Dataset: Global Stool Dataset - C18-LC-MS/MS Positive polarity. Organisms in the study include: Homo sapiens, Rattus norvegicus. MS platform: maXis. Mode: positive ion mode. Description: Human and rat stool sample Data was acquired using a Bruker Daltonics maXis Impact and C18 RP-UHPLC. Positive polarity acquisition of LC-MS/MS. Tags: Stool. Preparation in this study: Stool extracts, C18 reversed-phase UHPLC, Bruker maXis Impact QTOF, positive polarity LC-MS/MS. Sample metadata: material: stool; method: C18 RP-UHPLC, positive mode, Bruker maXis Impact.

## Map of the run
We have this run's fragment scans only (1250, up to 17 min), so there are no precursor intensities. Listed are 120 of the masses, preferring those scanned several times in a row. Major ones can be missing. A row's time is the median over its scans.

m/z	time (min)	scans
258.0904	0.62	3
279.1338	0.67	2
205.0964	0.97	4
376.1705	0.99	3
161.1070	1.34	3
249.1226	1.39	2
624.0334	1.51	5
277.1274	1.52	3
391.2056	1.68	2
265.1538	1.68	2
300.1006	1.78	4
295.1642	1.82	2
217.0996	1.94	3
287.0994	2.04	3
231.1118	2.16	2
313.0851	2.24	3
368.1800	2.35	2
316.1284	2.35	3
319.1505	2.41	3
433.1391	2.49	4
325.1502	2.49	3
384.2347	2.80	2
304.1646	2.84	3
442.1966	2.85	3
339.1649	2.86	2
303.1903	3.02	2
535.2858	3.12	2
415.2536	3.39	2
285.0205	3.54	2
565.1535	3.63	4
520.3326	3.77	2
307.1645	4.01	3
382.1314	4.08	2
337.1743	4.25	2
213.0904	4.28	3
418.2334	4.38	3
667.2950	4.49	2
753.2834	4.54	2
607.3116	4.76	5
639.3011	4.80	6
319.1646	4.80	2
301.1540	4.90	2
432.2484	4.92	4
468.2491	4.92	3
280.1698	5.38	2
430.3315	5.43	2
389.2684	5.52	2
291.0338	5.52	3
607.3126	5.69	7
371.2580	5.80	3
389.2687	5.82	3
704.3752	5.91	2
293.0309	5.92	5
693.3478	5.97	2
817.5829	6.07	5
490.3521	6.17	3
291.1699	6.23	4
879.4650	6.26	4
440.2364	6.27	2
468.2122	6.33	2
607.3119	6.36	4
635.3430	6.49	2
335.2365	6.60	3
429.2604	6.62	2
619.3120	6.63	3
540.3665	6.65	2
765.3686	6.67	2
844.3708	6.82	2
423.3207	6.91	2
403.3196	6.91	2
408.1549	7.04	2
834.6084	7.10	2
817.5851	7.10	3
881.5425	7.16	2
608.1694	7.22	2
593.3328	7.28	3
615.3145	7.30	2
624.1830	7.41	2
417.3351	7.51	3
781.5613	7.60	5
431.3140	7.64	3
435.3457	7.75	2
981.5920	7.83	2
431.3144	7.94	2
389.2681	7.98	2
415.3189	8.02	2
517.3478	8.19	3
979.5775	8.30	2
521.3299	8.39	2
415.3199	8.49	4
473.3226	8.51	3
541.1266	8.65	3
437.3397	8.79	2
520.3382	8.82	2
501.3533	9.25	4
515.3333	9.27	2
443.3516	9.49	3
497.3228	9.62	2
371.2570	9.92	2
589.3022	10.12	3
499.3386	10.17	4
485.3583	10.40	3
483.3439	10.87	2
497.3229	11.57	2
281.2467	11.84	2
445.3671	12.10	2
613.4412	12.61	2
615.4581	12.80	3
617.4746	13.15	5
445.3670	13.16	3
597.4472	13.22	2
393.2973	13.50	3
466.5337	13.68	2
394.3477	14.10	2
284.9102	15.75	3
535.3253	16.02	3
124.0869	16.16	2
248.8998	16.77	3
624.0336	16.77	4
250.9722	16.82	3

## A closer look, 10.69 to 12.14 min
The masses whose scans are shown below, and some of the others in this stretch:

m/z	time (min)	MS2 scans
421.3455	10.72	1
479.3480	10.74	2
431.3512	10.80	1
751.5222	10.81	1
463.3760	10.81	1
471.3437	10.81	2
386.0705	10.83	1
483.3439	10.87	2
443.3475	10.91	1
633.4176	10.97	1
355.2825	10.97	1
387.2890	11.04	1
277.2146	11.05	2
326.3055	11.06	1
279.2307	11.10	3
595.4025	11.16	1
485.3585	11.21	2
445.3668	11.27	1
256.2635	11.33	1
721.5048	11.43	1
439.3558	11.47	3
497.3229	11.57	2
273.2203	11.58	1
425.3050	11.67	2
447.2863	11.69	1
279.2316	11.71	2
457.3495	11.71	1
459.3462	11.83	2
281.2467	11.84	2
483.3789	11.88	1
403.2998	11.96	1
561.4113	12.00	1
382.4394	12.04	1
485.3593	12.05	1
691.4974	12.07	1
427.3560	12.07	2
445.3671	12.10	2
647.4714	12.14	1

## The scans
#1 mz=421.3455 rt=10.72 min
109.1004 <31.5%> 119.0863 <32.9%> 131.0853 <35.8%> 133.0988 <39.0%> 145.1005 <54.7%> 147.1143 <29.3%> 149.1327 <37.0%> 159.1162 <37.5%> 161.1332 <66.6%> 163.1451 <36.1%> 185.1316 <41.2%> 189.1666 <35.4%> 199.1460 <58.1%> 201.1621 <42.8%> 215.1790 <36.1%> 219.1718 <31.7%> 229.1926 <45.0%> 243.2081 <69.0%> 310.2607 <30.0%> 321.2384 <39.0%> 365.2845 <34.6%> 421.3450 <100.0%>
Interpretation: Best ion formula, uncertain: C30H45O+. Another ion of the same compound would help confirm this.

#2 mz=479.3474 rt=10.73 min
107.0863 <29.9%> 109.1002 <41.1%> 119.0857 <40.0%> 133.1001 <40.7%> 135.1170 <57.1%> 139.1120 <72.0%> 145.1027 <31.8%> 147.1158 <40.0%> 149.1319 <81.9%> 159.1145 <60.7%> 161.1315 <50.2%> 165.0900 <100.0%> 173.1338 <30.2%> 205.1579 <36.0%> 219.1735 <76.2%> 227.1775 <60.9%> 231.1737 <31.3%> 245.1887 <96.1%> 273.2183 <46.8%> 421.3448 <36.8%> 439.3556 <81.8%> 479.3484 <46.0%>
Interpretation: Best ion formula, uncertain: C30H48NaO3+. Another ion of the same compound would help confirm this. Confidence 0.75.
Peak formulas, by exact mass:
  m/z 107.0863 C8H11+
  m/z 109.1002 C8H13+
  m/z 119.0857 C9H11+
  m/z 133.1001 C10H13+
  m/z 135.1170 C10H15+
  m/z 139.1120 C9H15O+
  m/z 147.1158 C11H15+
  m/z 149.1319 C11H17+
  m/z 161.1315 C12H17+
  m/z 165.0900 C10H13O2+
  m/z 205.1579 C14H21O+
  m/z 219.1735 C15H23O+
  m/z 231.1737 C16H23O+
  m/z 245.1887 C17H25O+
  m/z 273.2183 C17H30NaO+
  m/z 479.3484 C30H48NaO3+ (precursor)

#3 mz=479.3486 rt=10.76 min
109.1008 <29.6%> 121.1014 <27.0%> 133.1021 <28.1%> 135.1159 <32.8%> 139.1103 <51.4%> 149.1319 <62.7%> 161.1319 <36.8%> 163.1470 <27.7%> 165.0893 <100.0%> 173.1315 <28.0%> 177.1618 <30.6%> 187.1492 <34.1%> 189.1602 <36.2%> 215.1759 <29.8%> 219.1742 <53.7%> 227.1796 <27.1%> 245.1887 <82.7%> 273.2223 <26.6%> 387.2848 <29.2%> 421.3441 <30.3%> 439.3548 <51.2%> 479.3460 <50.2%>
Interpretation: Best ion formula, uncertain: C30H48NaO3+. Another ion of the same compound would help confirm this. Confidence 0.83.
Peak formulas, by exact mass:
  m/z 109.1008 C8H13+
  m/z 121.1014 C9H13+
  m/z 135.1159 C10H15+
  m/z 139.1103 C9H15O+
  m/z 149.1319 C11H17+
  m/z 161.1319 C12H17+
  m/z 163.1470 C12H19+
  m/z 173.1315 C13H17+
  m/z 219.1742 C15H23O+
  m/z 227.1796 C17H23+
  m/z 245.1887 C17H25O+
  m/z 273.2223 C19H29O+
  m/z 387.2848 C23H40NaO3+ (C7H8 lost)
  m/z 479.3460 C30H48NaO3+ (precursor)

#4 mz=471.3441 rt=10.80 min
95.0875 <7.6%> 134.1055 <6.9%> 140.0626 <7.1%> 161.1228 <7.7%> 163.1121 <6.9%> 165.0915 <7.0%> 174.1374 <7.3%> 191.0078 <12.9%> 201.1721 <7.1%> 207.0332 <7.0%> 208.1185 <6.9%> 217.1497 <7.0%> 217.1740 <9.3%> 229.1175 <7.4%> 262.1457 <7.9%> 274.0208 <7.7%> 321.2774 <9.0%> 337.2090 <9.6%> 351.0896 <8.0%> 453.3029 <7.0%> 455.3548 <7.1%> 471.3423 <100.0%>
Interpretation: Best ion formula, uncertain: C30H47O4+. This scan alone may not settle the call.

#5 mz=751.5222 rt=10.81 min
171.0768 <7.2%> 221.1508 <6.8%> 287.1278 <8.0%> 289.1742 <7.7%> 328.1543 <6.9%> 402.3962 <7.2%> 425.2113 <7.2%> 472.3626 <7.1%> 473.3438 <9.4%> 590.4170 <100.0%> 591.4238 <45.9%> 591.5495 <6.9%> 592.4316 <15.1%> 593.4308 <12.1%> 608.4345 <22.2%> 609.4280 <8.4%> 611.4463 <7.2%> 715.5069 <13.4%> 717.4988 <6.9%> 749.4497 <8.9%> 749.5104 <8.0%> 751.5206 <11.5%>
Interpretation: Ranked ion formulas (unconfirmed): C38H76N2O10P+, score 0.09.

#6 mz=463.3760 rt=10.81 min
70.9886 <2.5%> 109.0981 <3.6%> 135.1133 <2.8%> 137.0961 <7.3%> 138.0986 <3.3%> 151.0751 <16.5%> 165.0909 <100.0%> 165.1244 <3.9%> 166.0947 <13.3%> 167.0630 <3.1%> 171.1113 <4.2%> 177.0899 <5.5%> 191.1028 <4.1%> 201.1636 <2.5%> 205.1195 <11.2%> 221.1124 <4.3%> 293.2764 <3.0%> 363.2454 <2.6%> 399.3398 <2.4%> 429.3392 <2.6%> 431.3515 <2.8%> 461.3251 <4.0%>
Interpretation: Ion C29H51O4+, likely [M+H]+ of C29H50O4; structure open. Confidence 0.80. Class: Prenol lipids.
Possible structures for C29H50O4 [M+H]+ (probability):
  Cc1c(C)c2c(c(C)c1O)CCC(C)(CCCC(C)CC(O)CC(C)CCCC(C)(C)O)O2, p=0.18
  none of these, p=0.82
Peak formulas, by exact mass:
  m/z 137.0961 C9H13O+
  m/z 151.0751 C9H11O2+
  m/z 165.0909 C10H13O2+
  m/z 177.0899 C11H13O2+

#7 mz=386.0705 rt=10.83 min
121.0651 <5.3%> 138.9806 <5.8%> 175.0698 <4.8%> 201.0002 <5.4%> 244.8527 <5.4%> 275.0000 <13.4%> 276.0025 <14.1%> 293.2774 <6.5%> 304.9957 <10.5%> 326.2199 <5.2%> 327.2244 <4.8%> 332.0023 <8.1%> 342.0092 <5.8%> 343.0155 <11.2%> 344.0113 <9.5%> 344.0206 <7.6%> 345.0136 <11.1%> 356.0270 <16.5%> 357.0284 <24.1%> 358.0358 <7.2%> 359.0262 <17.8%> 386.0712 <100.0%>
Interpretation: Fragments with one fitting formula: 121.0651 C8H9O+.

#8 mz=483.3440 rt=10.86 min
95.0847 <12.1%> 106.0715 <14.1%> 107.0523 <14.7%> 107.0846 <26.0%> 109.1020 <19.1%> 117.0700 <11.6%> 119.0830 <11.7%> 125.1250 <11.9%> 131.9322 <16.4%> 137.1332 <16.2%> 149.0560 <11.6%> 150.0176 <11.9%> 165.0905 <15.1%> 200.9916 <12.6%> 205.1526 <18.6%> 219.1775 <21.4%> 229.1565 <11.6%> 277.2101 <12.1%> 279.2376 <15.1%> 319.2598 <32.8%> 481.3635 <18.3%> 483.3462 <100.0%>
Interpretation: Best ion formula, uncertain: C29H48NaO4+.

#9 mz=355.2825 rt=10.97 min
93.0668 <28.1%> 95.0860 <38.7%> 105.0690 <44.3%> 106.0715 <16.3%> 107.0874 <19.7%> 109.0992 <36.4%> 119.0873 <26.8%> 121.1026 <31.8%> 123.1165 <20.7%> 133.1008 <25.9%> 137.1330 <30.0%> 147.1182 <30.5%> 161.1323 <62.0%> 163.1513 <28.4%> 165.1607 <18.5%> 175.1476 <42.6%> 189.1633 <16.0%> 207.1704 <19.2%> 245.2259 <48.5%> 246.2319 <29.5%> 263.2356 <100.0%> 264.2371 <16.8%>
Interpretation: Level 3: C21H38O4 | [M+H]+ | MG 18:2 or isomer.
Peak formulas, by exact mass:
  m/z 95.0860 C7H11+
  m/z 105.0690 C8H9+
  m/z 123.1165 C9H15+
  m/z 133.1008 C10H13+
  m/z 137.1330 C10H17+
  m/z 161.1323 C12H17+
  m/z 175.1476 C13H19+
  m/z 189.1633 C14H21+
  m/z 245.2259 C18H29+
  m/z 263.2356 C18H31O+ (C3H8O3 lost)

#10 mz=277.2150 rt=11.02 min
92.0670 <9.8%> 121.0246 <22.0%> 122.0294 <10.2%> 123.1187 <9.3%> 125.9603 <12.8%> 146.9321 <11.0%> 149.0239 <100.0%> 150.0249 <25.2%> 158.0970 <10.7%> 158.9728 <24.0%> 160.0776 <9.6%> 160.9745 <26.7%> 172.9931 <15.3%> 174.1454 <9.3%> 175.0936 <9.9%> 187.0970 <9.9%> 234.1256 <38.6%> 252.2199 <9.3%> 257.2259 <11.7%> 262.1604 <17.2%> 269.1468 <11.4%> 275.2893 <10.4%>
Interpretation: Best ion formula, uncertain: C18H29O2+. This scan alone may not settle the call. Much of the strong signal is not assigned to this ion.

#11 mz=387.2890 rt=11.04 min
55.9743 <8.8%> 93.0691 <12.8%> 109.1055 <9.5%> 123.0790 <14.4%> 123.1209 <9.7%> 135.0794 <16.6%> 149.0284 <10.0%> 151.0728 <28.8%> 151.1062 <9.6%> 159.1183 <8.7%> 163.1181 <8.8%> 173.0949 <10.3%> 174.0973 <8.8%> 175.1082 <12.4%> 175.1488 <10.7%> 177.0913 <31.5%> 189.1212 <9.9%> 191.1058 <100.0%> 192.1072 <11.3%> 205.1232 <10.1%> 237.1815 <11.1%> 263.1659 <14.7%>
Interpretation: Ion formula C25H39O3+; adduct and structure open. Confidence 0.95.
Peak formulas, by exact mass:
  m/z 93.0691 C7H9+
  m/z 123.0790 C8H11O+
  m/z 135.0794 C9H11O+
  m/z 173.0949 C12H13O+
  m/z 175.1488 C13H19+
  m/z 177.0913 C11H13O2+
  m/z 191.1058 C12H15O2+

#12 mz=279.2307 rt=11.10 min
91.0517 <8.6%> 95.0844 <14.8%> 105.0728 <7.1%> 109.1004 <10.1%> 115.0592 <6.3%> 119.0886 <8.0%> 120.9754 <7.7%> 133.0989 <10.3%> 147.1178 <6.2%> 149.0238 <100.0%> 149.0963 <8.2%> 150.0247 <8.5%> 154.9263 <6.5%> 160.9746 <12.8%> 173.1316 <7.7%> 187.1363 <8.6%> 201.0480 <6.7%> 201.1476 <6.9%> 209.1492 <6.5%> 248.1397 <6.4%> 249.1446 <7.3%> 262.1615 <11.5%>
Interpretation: Ion formula C18H31O2+; adduct and structure open. This scan alone may not settle the call. Much of the strong signal is not assigned to this ion.

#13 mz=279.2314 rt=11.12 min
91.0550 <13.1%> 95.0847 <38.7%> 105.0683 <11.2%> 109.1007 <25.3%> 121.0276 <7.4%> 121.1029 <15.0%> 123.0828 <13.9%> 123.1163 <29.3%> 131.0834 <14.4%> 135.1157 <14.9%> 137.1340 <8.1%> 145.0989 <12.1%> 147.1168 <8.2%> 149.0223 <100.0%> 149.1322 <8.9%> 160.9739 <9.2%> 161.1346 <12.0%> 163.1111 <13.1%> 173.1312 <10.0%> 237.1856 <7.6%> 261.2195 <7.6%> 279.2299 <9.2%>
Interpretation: Ion formula C18H31O2+; adduct and structure open. Much of the strong signal is not assigned to this ion.

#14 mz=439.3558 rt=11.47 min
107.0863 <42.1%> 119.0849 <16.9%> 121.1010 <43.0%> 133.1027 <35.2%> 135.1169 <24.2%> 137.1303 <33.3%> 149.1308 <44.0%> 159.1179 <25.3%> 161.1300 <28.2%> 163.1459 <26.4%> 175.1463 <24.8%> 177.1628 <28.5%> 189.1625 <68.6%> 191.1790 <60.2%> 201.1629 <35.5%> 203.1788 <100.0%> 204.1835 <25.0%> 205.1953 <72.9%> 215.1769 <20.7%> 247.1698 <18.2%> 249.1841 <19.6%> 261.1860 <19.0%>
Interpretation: Ion formula C30H47O2+; adduct and structure open. Confidence 1.00.
Peak formulas, by exact mass:
  m/z 107.0863 C8H11+
  m/z 119.0849 C9H11+
  m/z 121.1010 C9H13+
  m/z 135.1169 C10H15+
  m/z 177.1628 C13H21+
  m/z 189.1625 C14H21+
  m/z 191.1790 C14H23+
  m/z 201.1629 C15H21+
  m/z 203.1788 C15H23+
  m/z 205.1953 C15H25+
  m/z 247.1698 C16H23O2+
  m/z 249.1841 C16H25O2+

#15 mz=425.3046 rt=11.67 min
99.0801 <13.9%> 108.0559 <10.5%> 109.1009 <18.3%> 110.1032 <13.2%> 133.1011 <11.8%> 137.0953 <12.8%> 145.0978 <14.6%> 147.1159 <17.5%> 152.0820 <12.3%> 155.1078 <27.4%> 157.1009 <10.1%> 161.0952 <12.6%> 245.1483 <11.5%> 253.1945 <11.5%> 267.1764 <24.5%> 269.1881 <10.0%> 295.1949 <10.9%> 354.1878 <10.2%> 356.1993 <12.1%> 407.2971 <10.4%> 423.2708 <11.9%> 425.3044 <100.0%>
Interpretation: Ion formula C28H41O3+; adduct and structure open.

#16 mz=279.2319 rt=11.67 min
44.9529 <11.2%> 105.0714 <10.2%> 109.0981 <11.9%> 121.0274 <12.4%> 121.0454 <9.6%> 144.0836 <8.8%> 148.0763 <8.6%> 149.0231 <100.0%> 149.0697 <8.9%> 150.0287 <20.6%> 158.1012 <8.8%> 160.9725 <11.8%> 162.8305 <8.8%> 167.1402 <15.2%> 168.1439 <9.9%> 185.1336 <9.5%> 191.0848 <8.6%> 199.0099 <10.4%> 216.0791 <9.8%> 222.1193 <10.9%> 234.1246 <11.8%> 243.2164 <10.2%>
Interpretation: Best ion formula, uncertain: C18H31O2+. This scan alone may not settle the call. Much of the strong signal is not assigned to this ion.

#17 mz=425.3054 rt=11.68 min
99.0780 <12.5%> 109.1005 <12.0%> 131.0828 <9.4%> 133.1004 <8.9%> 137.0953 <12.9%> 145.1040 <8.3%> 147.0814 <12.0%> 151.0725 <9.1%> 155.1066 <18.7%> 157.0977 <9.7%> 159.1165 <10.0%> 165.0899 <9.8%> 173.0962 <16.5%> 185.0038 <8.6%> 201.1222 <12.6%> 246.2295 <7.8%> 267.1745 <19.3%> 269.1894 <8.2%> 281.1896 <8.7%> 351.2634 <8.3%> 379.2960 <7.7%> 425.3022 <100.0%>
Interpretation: Best ion formula, uncertain: C28H41O3+.

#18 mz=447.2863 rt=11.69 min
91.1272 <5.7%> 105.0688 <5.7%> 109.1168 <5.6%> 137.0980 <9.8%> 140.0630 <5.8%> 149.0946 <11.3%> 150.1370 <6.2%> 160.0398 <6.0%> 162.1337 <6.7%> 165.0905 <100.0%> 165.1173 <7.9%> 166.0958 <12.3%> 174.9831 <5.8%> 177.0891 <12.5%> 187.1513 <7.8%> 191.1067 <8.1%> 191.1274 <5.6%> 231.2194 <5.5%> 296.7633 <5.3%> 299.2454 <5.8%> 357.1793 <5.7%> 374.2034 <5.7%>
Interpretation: Best ion formula, uncertain: C28H40NaO3+. Another ion of the same compound would help confirm this. Confidence 0.89.
Peak formulas, by exact mass:
  m/z 105.0688 C8H9+
  m/z 149.0946 C10H13O+
  m/z 165.0905 C10H13O2+
  m/z 177.0891 C9H14NaO2+
  m/z 191.1067 C12H15O2+

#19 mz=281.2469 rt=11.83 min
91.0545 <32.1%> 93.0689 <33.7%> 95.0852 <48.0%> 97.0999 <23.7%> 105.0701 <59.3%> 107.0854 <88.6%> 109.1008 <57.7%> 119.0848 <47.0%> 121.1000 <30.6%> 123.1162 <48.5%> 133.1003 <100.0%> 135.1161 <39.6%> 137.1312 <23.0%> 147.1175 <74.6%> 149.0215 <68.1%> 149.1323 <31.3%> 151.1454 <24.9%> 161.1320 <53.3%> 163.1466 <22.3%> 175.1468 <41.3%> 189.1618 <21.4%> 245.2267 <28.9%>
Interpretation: Ion formula C18H33O2+; adduct and structure open. Confidence 1.00.
Peak formulas, by exact mass:
  m/z 91.0545 C7H7+
  m/z 93.0689 C7H9+
  m/z 95.0852 C7H11+
  m/z 97.0999 C7H13+
  m/z 105.0701 C8H9+
  m/z 107.0854 C8H11+
  m/z 109.1008 C8H13+
  m/z 119.0848 C9H11+
  m/z 121.1000 C9H13+
  m/z 123.1162 C9H15+
  m/z 133.1003 C10H13+
  m/z 135.1161 C10H15+
  m/z 137.1312 C10H17+
  m/z 147.1175 C11H15+
  m/z 149.1323 C11H17+
  m/z 163.1466 C12H19+
  m/z 245.2267 C18H29+ (2 H2O lost)

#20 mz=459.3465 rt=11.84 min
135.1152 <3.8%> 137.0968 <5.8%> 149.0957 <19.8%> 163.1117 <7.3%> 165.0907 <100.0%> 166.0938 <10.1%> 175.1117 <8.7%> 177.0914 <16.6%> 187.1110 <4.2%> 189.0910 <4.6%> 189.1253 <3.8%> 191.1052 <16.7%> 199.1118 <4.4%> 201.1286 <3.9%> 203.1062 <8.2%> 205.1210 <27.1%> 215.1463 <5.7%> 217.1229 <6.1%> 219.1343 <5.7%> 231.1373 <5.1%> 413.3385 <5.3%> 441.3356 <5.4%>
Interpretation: Ion C29H47O4+, likely [M+H]+ of C29H46O4; structure open. Confidence 0.71.
Possible structures for C29H46O4 [M+H]+ (probability):
  CC(=CCCC(C)CCCC(C)CCCC1(C)CCc2c(C)c(O)c(C)c(C)c2O1)C(=O)O (in silico), p=0.14
  Cc1c(C)c2c(c(C=O)c1O)CCC(C)(C(=O)CCC(C)CCCC(C)CCCC(C)C)O2, p=0.10
  none of these, p=0.76
Peak formulas, by exact mass:
  m/z 149.0957 C10H13O+
  m/z 163.1117 C11H15O+
  m/z 165.0907 C10H13O2+
  m/z 175.1117 C12H15O+
  m/z 177.0914 C11H13O2+
  m/z 187.1110 C13H15O+
  m/z 189.0910 C12H13O2+
  m/z 191.1052 C12H15O2+
  m/z 199.1118 C14H15O+
  m/z 203.1062 C13H15O2+
  m/z 205.1210 C13H17O2+
  m/z 217.1229 C14H17O2+
  m/z 231.1373 C15H19O2+
  m/z 413.3385 C28H45O2+ (CH2O2 lost)
  m/z 441.3356 C29H45O3+ (H2O lost)

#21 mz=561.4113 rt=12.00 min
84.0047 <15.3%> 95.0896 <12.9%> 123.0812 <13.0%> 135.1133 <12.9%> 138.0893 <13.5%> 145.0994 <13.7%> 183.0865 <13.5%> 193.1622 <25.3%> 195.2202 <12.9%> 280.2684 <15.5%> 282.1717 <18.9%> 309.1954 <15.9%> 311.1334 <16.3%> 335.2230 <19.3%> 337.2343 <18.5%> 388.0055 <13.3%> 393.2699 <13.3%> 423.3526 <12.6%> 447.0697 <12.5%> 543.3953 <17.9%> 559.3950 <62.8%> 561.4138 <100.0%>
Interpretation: Fragments with one fitting formula: 123.0812 C8H11O+.

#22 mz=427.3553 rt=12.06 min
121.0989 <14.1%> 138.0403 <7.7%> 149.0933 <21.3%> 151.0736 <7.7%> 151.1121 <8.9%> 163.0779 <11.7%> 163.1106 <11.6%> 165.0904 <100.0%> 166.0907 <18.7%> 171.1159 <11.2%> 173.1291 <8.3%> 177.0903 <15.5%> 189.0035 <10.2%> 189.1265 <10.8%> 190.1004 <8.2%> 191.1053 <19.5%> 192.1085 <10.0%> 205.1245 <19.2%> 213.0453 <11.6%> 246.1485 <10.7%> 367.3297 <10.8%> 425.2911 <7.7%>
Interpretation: Ion formula C29H47O2+; adduct and structure open. Confidence 0.93.
Peak formulas, by exact mass:
  m/z 151.1121 C10H15O+
  m/z 163.1106 C11H15O+
  m/z 165.0904 C10H13O2+
  m/z 171.1159 C13H15+
  m/z 177.0903 C11H13O2+
  m/z 189.1265 C13H17O+
  m/z 191.1053 C12H15O2+

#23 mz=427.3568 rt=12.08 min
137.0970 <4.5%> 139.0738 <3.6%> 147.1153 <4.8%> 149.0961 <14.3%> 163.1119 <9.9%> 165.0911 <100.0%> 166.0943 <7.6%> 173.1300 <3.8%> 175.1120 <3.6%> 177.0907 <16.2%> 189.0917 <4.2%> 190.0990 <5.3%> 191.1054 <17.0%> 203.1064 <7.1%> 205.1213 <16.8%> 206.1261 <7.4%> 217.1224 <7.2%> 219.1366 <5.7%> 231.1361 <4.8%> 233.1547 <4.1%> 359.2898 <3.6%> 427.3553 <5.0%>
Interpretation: Ion formula C29H47O2+; adduct and structure open. Confidence 0.94. Class: Prenol lipids.
Possible structures for C29H46O2 [M+H]+ (probability):
  CC(C)=CCCC(C)=CCCC(C)CCCC1(C)CCc2c(C)c(O)c(C)c(C)c2O1, p=0.48
  none of these, p=0.52
Peak formulas, by exact mass:
  m/z 147.1153 C11H15+
  m/z 149.0961 C10H13O+
  m/z 163.1119 C11H15O+
  m/z 165.0911 C10H13O2+
  m/z 177.0907 C11H13O2+
  m/z 189.0917 C12H13O2+
  m/z 191.1054 C12H15O2+
  m/z 203.1064 C13H15O2+
  m/z 205.1213 C13H17O2+
  m/z 217.1224 C14H17O2+
  m/z 219.1366 C14H19O2+
  m/z 231.1361 C15H19O2+
  m/z 427.3553 C29H47O2+ (precursor)

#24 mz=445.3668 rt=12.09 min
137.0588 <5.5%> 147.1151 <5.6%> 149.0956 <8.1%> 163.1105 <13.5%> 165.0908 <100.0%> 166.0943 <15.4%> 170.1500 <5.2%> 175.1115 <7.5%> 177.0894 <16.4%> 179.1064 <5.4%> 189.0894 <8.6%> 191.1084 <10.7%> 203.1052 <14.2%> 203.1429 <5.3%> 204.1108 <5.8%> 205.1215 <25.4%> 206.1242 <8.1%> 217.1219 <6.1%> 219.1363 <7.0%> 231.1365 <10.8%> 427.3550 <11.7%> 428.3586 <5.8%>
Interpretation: Ion formula C29H49O3+; adduct and structure open. Confidence 1.00.
Peak formulas, by exact mass:
  m/z 137.0588 C8H9O2+
  m/z 149.0956 C10H13O+
  m/z 163.1105 C11H15O+
  m/z 165.0908 C10H13O2+
  m/z 175.1115 C12H15O+
  m/z 177.0894 C11H13O2+
  m/z 179.1064 C11H15O2+
  m/z 189.0894 C12H13O2+
  m/z 203.1052 C13H15O2+
  m/z 203.1429 C14H19O+
  m/z 205.1215 C13H17O2+
  m/z 217.1219 C14H17O2+
  m/z 219.1363 C14H19O2+
  m/z 231.1365 C15H19O2+
  m/z 427.3550 C29H47O2+ (H2O lost)

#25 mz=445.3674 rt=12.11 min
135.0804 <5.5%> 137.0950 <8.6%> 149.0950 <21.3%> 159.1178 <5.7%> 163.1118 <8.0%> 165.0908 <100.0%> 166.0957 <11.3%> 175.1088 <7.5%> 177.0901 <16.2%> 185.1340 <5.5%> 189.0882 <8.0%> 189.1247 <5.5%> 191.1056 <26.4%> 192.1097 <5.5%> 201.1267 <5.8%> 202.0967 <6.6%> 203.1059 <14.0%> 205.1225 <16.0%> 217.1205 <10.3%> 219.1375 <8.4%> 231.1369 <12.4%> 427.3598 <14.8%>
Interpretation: Ion formula C29H49O3+; adduct and structure open. Confidence 1.00.
Possible structures for C29H48O3 [M+H]+ (probability):
  Cc1c(C)c2c(c(C)c1O)CC(=O)C(C)(CCCC(C)CCCC(C)CCCC(C)C)O2, p=0.07
  Cc1c(C)c2c(c(C)c1O)CCC(C)(CCCC(C)CCCC(C)CCCC(C)C=O)O2 (in silico), p=0.05
  none of these, p=0.88
Peak formulas, by exact mass:
  m/z 135.0804 C9H11O+
  m/z 137.0950 C9H13O+
  m/z 149.0950 C10H13O+
  m/z 163.1118 C11H15O+
  m/z 165.0908 C10H13O2+
  m/z 177.0901 C11H13O2+
  m/z 191.1056 C12H15O2+
  m/z 201.1267 C14H17O+
  m/z 203.1059 C13H15O2+
  m/z 205.1225 C13H17O2+
  m/z 217.1205 C14H17O2+
  m/z 219.1375 C14H19O2+
  m/z 231.1369 C15H19O2+

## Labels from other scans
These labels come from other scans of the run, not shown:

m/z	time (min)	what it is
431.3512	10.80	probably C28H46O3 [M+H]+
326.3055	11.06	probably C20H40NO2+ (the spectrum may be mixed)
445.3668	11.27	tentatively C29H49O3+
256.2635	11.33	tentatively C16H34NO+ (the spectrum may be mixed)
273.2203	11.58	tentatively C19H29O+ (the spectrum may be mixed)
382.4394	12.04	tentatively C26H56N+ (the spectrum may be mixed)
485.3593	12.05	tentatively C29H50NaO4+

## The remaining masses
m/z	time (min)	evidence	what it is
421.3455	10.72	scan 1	tentatively C30H45O+
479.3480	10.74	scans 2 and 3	tentatively C30H48NaO3+
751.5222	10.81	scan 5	unknown
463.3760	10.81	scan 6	probably C29H50O4 [M+H]+
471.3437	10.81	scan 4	tentatively C30H47O4+
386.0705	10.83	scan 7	unknown
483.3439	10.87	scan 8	tentatively C29H48NaO4+
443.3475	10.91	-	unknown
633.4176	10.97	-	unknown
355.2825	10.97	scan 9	tentatively MG 18:2 or an isomer, C21H38O4 [M+H]+
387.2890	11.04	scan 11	C25H39O3+
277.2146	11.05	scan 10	tentatively C18H29O2+ (the spectrum may be mixed)
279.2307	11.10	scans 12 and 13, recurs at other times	probably C18H31O2+ (the spectrum may be mixed) (perhaps background, or a peak's tail)
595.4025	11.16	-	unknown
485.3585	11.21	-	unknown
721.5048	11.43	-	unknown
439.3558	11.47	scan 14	C30H47O2+
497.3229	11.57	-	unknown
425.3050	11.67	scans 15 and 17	probably C28H41O3+
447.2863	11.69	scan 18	tentatively C28H40NaO3+
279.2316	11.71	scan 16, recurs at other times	tentatively C18H31O2+ (the spectrum may be mixed) (perhaps background, or a peak's tail)
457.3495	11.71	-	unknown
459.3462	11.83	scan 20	probably C29H46O4 [M+H]+
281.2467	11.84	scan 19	C18H33O2+
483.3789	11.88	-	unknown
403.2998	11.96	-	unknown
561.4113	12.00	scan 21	unknown
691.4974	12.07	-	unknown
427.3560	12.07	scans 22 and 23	C29H47O2+
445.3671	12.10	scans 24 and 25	C29H49O3+
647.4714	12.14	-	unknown